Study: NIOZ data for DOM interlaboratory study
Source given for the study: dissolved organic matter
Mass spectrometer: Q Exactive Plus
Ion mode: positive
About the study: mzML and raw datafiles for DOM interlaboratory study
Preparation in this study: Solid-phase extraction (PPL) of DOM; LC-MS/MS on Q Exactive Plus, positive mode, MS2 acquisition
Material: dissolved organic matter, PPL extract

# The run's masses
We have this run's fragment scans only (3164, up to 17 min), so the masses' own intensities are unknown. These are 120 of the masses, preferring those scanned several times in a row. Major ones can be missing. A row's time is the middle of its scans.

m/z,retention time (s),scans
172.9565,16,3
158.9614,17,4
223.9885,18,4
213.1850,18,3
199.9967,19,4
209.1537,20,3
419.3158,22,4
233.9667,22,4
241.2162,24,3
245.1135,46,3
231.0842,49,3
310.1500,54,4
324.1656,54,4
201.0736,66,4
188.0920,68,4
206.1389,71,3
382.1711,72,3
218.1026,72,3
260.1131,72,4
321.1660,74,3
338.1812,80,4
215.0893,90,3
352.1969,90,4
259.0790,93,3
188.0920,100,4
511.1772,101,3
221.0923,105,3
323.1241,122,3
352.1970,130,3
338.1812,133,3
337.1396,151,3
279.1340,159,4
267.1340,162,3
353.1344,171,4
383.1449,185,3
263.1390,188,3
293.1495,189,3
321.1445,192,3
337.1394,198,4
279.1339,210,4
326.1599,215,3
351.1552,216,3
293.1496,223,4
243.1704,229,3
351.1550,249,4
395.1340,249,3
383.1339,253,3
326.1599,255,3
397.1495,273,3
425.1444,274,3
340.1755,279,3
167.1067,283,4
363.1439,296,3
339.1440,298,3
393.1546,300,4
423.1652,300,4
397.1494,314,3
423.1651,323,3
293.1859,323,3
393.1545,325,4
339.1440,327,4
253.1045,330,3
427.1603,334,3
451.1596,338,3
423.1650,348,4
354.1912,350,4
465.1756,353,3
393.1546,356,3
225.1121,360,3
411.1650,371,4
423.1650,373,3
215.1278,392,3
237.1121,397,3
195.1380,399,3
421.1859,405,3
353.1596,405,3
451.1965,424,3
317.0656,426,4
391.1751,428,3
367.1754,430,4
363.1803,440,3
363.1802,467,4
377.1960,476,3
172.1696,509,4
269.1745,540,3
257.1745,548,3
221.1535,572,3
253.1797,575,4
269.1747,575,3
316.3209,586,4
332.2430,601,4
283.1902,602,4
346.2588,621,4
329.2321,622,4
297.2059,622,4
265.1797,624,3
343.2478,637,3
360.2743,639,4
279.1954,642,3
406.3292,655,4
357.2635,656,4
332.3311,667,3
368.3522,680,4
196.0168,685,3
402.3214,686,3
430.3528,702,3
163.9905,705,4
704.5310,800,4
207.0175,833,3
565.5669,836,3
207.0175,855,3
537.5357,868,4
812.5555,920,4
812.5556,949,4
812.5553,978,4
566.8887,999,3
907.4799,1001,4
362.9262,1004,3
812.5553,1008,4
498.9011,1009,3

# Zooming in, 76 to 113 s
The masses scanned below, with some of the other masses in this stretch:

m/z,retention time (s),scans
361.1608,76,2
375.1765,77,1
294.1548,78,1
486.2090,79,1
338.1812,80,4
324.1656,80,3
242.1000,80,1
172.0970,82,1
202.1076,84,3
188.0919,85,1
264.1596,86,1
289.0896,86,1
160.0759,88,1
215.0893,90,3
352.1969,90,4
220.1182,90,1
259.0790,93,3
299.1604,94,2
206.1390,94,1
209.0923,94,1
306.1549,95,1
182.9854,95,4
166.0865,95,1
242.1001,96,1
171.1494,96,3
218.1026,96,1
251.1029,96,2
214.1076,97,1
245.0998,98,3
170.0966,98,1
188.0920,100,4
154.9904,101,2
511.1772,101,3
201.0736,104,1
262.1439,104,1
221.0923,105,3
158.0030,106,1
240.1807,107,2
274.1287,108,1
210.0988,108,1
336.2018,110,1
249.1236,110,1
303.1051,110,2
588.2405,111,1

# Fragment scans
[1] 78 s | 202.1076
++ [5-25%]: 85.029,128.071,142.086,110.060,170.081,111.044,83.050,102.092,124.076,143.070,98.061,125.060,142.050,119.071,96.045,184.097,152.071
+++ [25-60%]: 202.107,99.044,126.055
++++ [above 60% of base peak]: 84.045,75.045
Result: The ion is C9H16NO4+. (p = 1.00).
Peak formulas, by exact mass:
75.045: C3H7O2+
83.050: C5H7O+
84.045: C4H6NO+
85.029: C4H5O2+
96.045: C5H6NO+
98.061: C5H8NO+
99.044: C5H7O2+
102.092: C5H12NO+
110.060: C6H8NO+
111.044: C6H7O2+
119.071: C5H11O3+
124.076: C7H10NO+
125.060: C7H9O2+
126.055: C6H8NO2+
128.071: C6H10NO2+
142.050: C6H8NO3+
142.086: C7H12NO2+
143.070: C7H11O3+
152.071: C8H10NO2+
170.081: C8H12NO3+
184.097: C9H14NO3+
202.107: precursor

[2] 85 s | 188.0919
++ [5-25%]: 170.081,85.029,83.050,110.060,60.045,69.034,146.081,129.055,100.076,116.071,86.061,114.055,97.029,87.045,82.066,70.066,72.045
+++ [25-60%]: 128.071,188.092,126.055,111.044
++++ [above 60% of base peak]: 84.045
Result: The ion is C8H14NO4+. (p = 1.00). Class: Organooxygen compounds.
Peak formulas, by exact mass:
60.045: C2H6NO+
69.034: C4H5O+
70.066: C4H8N+
72.045: C3H6NO+
82.066: C5H8N+
83.050: C5H7O+
84.045: C4H6NO+
85.029: C4H5O2+
86.061: C4H8NO+
87.045: C4H7O2+
97.029: C5H5O2+
100.076: C5H10NO+
110.060: C6H8NO+
111.044: C6H7O2+
114.055: C5H8NO2+
116.071: C5H10NO2+
126.055: C6H8NO2+
128.071: C6H10NO2+
129.055: C6H9O3+
146.081: C6H12NO3+
170.081: C8H12NO3+
188.092: precursor

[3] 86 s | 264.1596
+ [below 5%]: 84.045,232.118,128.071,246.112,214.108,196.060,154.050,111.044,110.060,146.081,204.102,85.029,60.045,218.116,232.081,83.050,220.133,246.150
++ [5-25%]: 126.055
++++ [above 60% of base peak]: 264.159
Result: The ion is C15H22NO3+. (p = 0.97).
Peak formulas, by exact mass:
60.045: C2H6NO+
83.050: C5H7O+
84.045: C4H6NO+
85.029: C4H5O2+
110.060: C6H8NO+
111.044: C6H7O2+
126.055: C6H8NO2+
128.071: C6H10NO2+
146.081: C6H12NO3+
154.050: C7H8NO3+
204.102: C12H14NO2+
220.133: C13H18NO2+
246.150: C15H20NO2+
264.159: precursor

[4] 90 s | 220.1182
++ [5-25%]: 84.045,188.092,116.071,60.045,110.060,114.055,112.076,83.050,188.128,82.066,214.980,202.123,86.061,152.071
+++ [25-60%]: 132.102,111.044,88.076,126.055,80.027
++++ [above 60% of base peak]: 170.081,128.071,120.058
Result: Ion C9H18NO5+, likely [M+H]+ of C9H17NO5; structure open. (p = 0.99). Class: Organooxygen compounds.
Peak formulas, by exact mass:
60.045: C2H6NO+
80.027: C5H4O+•
82.066: C5H8N+
83.050: C5H7O+
84.045: C4H6NO+
86.061: C4H8NO+
88.076: C4H10NO+
110.060: C6H8NO+
111.044: C6H7O2+
112.076: C6H10NO+
114.055: C5H8NO2+
116.071: C5H10NO2+
120.058: C8H8O+•
126.055: C6H8NO2+
128.071: C6H10NO2+
132.102: C6H14NO2+
152.071: C8H10NO2+
170.081: C8H12NO3+
188.092: C8H14NO4+

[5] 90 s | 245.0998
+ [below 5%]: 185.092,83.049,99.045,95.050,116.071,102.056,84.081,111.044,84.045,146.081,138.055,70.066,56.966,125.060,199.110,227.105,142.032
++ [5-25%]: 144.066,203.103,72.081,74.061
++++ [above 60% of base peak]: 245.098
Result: Fragments with one fitting formula: 138.055 C7H8NO2+, 116.071 C5H10NO2+, 102.056 C4H8NO2+, 95.050 C6H7O+, 84.081 C5H10N+, 84.045 C4H6NO+, 83.049 C5H7O+, 70.066 C4H8N+.

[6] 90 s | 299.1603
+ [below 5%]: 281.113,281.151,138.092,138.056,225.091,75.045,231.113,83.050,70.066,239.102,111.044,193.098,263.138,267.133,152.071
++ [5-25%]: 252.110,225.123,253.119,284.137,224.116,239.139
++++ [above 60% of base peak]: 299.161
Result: Ion C14H23N2O5+, likely [M+H]+ of C14H22N2O5; structure open. (p = 0.95).
Peak formulas, by exact mass:
70.066: C4H8N+
75.045: C3H7O2+
83.050: C5H7O+
111.044: C6H7O2+
138.056: C7H8NO2+
138.092: C8H12NO+
152.071: C8H10NO2+
193.098: C10H13N2O2+
224.116: C11H16N2O3+•
225.123: C11H17N2O3+
231.113: C13H15N2O2+
239.139: C12H19N2O3+
252.110: C12H16N2O4+•
253.119: C12H17N2O4+
281.151: C14H21N2O4+
284.137: C13H20N2O5+•
299.161: precursor

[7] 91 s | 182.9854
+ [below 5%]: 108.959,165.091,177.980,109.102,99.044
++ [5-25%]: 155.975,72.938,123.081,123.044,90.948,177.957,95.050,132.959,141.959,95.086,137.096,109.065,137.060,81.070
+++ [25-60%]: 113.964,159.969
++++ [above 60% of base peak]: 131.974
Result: Likely iron adduct ion: FeC5H7N2O2+. (p = 0.91)

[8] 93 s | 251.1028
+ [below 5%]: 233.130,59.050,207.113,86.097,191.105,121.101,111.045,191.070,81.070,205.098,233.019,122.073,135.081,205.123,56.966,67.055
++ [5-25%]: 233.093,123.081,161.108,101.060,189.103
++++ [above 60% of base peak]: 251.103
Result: The ion is C12H15N2O4+. (p = 1.00).
Peak formulas, by exact mass:
59.050: C3H7O+
67.055: C5H7+
81.070: C6H9+
101.060: C5H9O2+
111.045: C6H7O2+
121.101: C9H13+
123.081: C8H11O+
135.081: C9H11O+
161.108: C10H13N2+
189.103: C11H13N2O+
191.070: C11H11O3+
205.098: C11H13N2O2+
207.113: C11H15N2O2+
233.093: C12H13N2O3+
251.103: precursor

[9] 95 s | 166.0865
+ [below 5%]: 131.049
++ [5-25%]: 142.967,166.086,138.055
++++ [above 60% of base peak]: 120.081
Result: The ion is C9H12NO2+. (p = 1.00).
Peak formulas, by exact mass:
120.081: C8H10N+
138.055: C7H8NO2+
166.086: precursor

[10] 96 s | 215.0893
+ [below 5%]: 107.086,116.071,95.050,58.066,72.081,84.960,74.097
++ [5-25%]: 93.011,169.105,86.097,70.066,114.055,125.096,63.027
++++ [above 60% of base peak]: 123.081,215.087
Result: No annotation.

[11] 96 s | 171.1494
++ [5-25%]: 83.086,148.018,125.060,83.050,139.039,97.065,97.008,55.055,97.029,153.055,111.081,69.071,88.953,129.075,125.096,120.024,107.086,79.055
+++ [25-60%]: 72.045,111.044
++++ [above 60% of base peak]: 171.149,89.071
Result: Ion C9H19N2O+, likely [M+H]+ of C9H18N2O; structure open. (p = 0.83).
Peak formulas, by exact mass:
55.055: C4H7+
69.071: C5H9+
72.045: C3H6NO+
79.055: C6H7+
83.050: C5H7O+
83.086: C6H11+
89.071: C3H9N2O+
97.065: C6H9O+
107.086: C8H11+
111.081: C7H11O+
125.096: C8H13O+
171.149: precursor

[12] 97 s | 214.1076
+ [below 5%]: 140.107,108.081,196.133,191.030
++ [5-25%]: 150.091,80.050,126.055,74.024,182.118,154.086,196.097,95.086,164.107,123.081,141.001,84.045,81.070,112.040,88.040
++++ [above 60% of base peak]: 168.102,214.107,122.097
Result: Neutral formula C10H15NO4 ([M+H]+); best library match kainic acid, SMILES C=C(C)C1CNC(C(=O)O)C1CC(=O)O.
Peak formulas, by exact mass:
74.024: C2H4NO2+
80.050: C5H6N+
81.070: C6H9+
84.045: C4H6NO+
88.040: C3H6NO2+
95.086: C7H11+
108.081: C7H10N+
112.040: C5H6NO2+
122.097: C8H12N+
123.081: C8H11O+
126.055: C6H8NO2+
150.091: C9H12NO+
154.086: C8H12NO2+ from *C1C(C(=C)C)CNC1C(=O)O
168.102: C9H14NO2+
196.097: C10H14NO3+
214.107: precursor

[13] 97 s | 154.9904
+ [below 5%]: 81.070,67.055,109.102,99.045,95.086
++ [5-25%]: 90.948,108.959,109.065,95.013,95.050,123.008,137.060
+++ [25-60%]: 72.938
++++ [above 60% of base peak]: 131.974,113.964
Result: Reads as inorganic or metal-containing ion. (p = 0.80)

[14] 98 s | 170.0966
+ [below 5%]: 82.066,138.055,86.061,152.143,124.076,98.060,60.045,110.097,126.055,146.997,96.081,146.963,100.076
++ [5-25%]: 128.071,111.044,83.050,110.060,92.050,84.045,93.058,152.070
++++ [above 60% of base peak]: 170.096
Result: Best ion formula, uncertain: C12H12N+.

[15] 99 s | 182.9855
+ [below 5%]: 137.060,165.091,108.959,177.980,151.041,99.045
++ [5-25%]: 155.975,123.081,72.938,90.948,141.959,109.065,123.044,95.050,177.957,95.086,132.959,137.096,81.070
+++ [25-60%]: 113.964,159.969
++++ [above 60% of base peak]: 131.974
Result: Likely iron adduct ion: FeC5H7N2O2+. (p = 0.91)

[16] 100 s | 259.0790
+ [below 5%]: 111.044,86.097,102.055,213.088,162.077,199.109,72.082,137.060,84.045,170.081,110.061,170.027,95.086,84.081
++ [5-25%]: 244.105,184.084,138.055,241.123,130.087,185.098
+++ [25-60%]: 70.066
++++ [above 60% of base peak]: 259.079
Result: Fragments with one fitting formula: 138.055 C7H8NO2+, 110.061 C6H8NO+, 102.055 C4H8NO2+, 95.086 C7H11+, 84.081 C5H10N+, 84.045 C4H6NO+, 70.066 C4H8N+.

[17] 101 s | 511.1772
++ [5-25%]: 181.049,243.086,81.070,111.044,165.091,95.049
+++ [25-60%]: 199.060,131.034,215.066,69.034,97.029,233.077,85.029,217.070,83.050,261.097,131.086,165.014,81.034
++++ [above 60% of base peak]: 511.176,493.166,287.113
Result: Fragments with one fitting formula: 131.086 C10H11+, 131.034 C5H7O4+, 111.044 C6H7O2+, 97.029 C5H5O2+, 95.049 C6H7O+, 85.029 C4H5O2+, 83.050 C5H7O+, 81.070 C6H9+, 81.034 C5H5O+, 69.034 C4H5O+.

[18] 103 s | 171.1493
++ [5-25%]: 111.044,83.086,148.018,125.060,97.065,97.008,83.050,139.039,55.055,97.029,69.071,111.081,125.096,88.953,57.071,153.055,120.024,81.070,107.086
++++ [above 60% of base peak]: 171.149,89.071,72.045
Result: Ion C9H19N2O+, likely [M+H]+ of C9H18N2O; structure open. (p = 0.85).
Peak formulas, by exact mass:
55.055: C4H7+
57.071: C4H9+
69.071: C5H9+
72.045: C3H6NO+
81.070: C6H9+
83.050: C5H7O+
83.086: C6H11+
89.071: C3H9N2O+
97.065: C6H9O+
107.086: C8H11+
111.081: C7H11O+
125.096: C8H13O+
171.149: precursor
Chance of each structure for C9H18N2O [M+H]+:
3-Cyclohexyl-1,1-dimethylurea, CN(C)C(=O)NC1CCCCC1, p=0.33
none of these, p=0.67

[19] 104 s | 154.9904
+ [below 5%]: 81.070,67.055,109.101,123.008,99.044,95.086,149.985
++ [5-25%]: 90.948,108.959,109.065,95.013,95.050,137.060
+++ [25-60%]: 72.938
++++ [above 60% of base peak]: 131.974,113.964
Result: Reads as inorganic or metal-containing ion. (p = 0.80)

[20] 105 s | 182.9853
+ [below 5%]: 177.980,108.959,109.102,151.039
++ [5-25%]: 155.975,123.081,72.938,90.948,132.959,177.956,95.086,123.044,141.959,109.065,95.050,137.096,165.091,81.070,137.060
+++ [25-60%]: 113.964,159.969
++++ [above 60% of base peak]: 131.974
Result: Likely iron adduct ion: FeC5H7N2O2+. (p = 0.91)

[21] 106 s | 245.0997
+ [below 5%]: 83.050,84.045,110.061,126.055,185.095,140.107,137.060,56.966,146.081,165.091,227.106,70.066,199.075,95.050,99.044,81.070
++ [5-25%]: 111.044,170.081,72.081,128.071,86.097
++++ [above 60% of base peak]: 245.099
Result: Fragments with one fitting formula: 170.081 C8H12NO3+, 140.107 C8H14NO+, 128.071 C6H10NO2+, 126.055 C6H8NO2+, 110.061 C6H8NO+, 95.050 C6H7O+, 86.097 C5H12N+, 84.045 C4H6NO+, 83.050 C5H7O+, 81.070 C6H9+, 72.081 C4H10N+.

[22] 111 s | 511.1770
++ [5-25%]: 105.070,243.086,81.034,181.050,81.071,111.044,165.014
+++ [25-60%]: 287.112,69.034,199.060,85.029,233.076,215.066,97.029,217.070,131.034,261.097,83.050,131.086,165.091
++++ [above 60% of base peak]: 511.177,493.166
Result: Fragments with one fitting formula: 131.086 C10H11+, 131.034 C5H7O4+, 111.044 C6H7O2+, 105.070 C8H9+, 97.029 C5H5O2+, 85.029 C4H5O2+, 83.050 C5H7O+, 81.071 C6H9+, 81.034 C5H5O+, 69.034 C4H5O+.

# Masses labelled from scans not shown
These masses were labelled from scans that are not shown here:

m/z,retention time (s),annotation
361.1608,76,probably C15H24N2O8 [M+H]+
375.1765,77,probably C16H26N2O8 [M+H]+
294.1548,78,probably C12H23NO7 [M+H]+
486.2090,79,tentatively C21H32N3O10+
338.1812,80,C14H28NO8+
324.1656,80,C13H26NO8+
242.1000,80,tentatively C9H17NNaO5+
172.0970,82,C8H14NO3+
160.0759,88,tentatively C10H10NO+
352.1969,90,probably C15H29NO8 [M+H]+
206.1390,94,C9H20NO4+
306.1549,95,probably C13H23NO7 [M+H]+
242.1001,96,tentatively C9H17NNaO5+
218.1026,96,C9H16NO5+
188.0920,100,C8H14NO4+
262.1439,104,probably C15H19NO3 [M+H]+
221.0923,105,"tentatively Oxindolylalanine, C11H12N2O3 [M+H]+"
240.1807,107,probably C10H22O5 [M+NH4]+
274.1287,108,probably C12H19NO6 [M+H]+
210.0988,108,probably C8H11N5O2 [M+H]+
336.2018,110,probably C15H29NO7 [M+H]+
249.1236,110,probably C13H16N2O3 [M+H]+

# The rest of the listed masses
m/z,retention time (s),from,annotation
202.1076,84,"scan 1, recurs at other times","C9H16NO4+ (perhaps background, or a peak's tail)"
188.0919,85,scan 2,C8H14NO4+
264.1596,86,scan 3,C15H22NO3+
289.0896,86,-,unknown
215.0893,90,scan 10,unknown
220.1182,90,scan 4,probably C9H17NO5 [M+H]+
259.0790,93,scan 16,unknown
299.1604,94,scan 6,probably C14H22N2O5 [M+H]+
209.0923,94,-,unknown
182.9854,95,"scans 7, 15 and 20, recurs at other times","probably an iron adduct ion (perhaps background, or a peak's tail)"
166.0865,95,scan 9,C9H12NO2+
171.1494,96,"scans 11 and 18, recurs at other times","probably C9H18N2O [M+H]+ (perhaps background, or a peak's tail)"
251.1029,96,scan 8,C12H15N2O4+
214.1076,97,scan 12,"putatively kainic acid, C10H15NO4 [M+H]+"
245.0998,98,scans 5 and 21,unknown
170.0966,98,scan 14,tentatively C12H12N+
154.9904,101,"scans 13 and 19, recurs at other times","probably an inorganic or metal-containing ion (perhaps background, or a peak's tail)"
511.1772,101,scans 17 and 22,unknown
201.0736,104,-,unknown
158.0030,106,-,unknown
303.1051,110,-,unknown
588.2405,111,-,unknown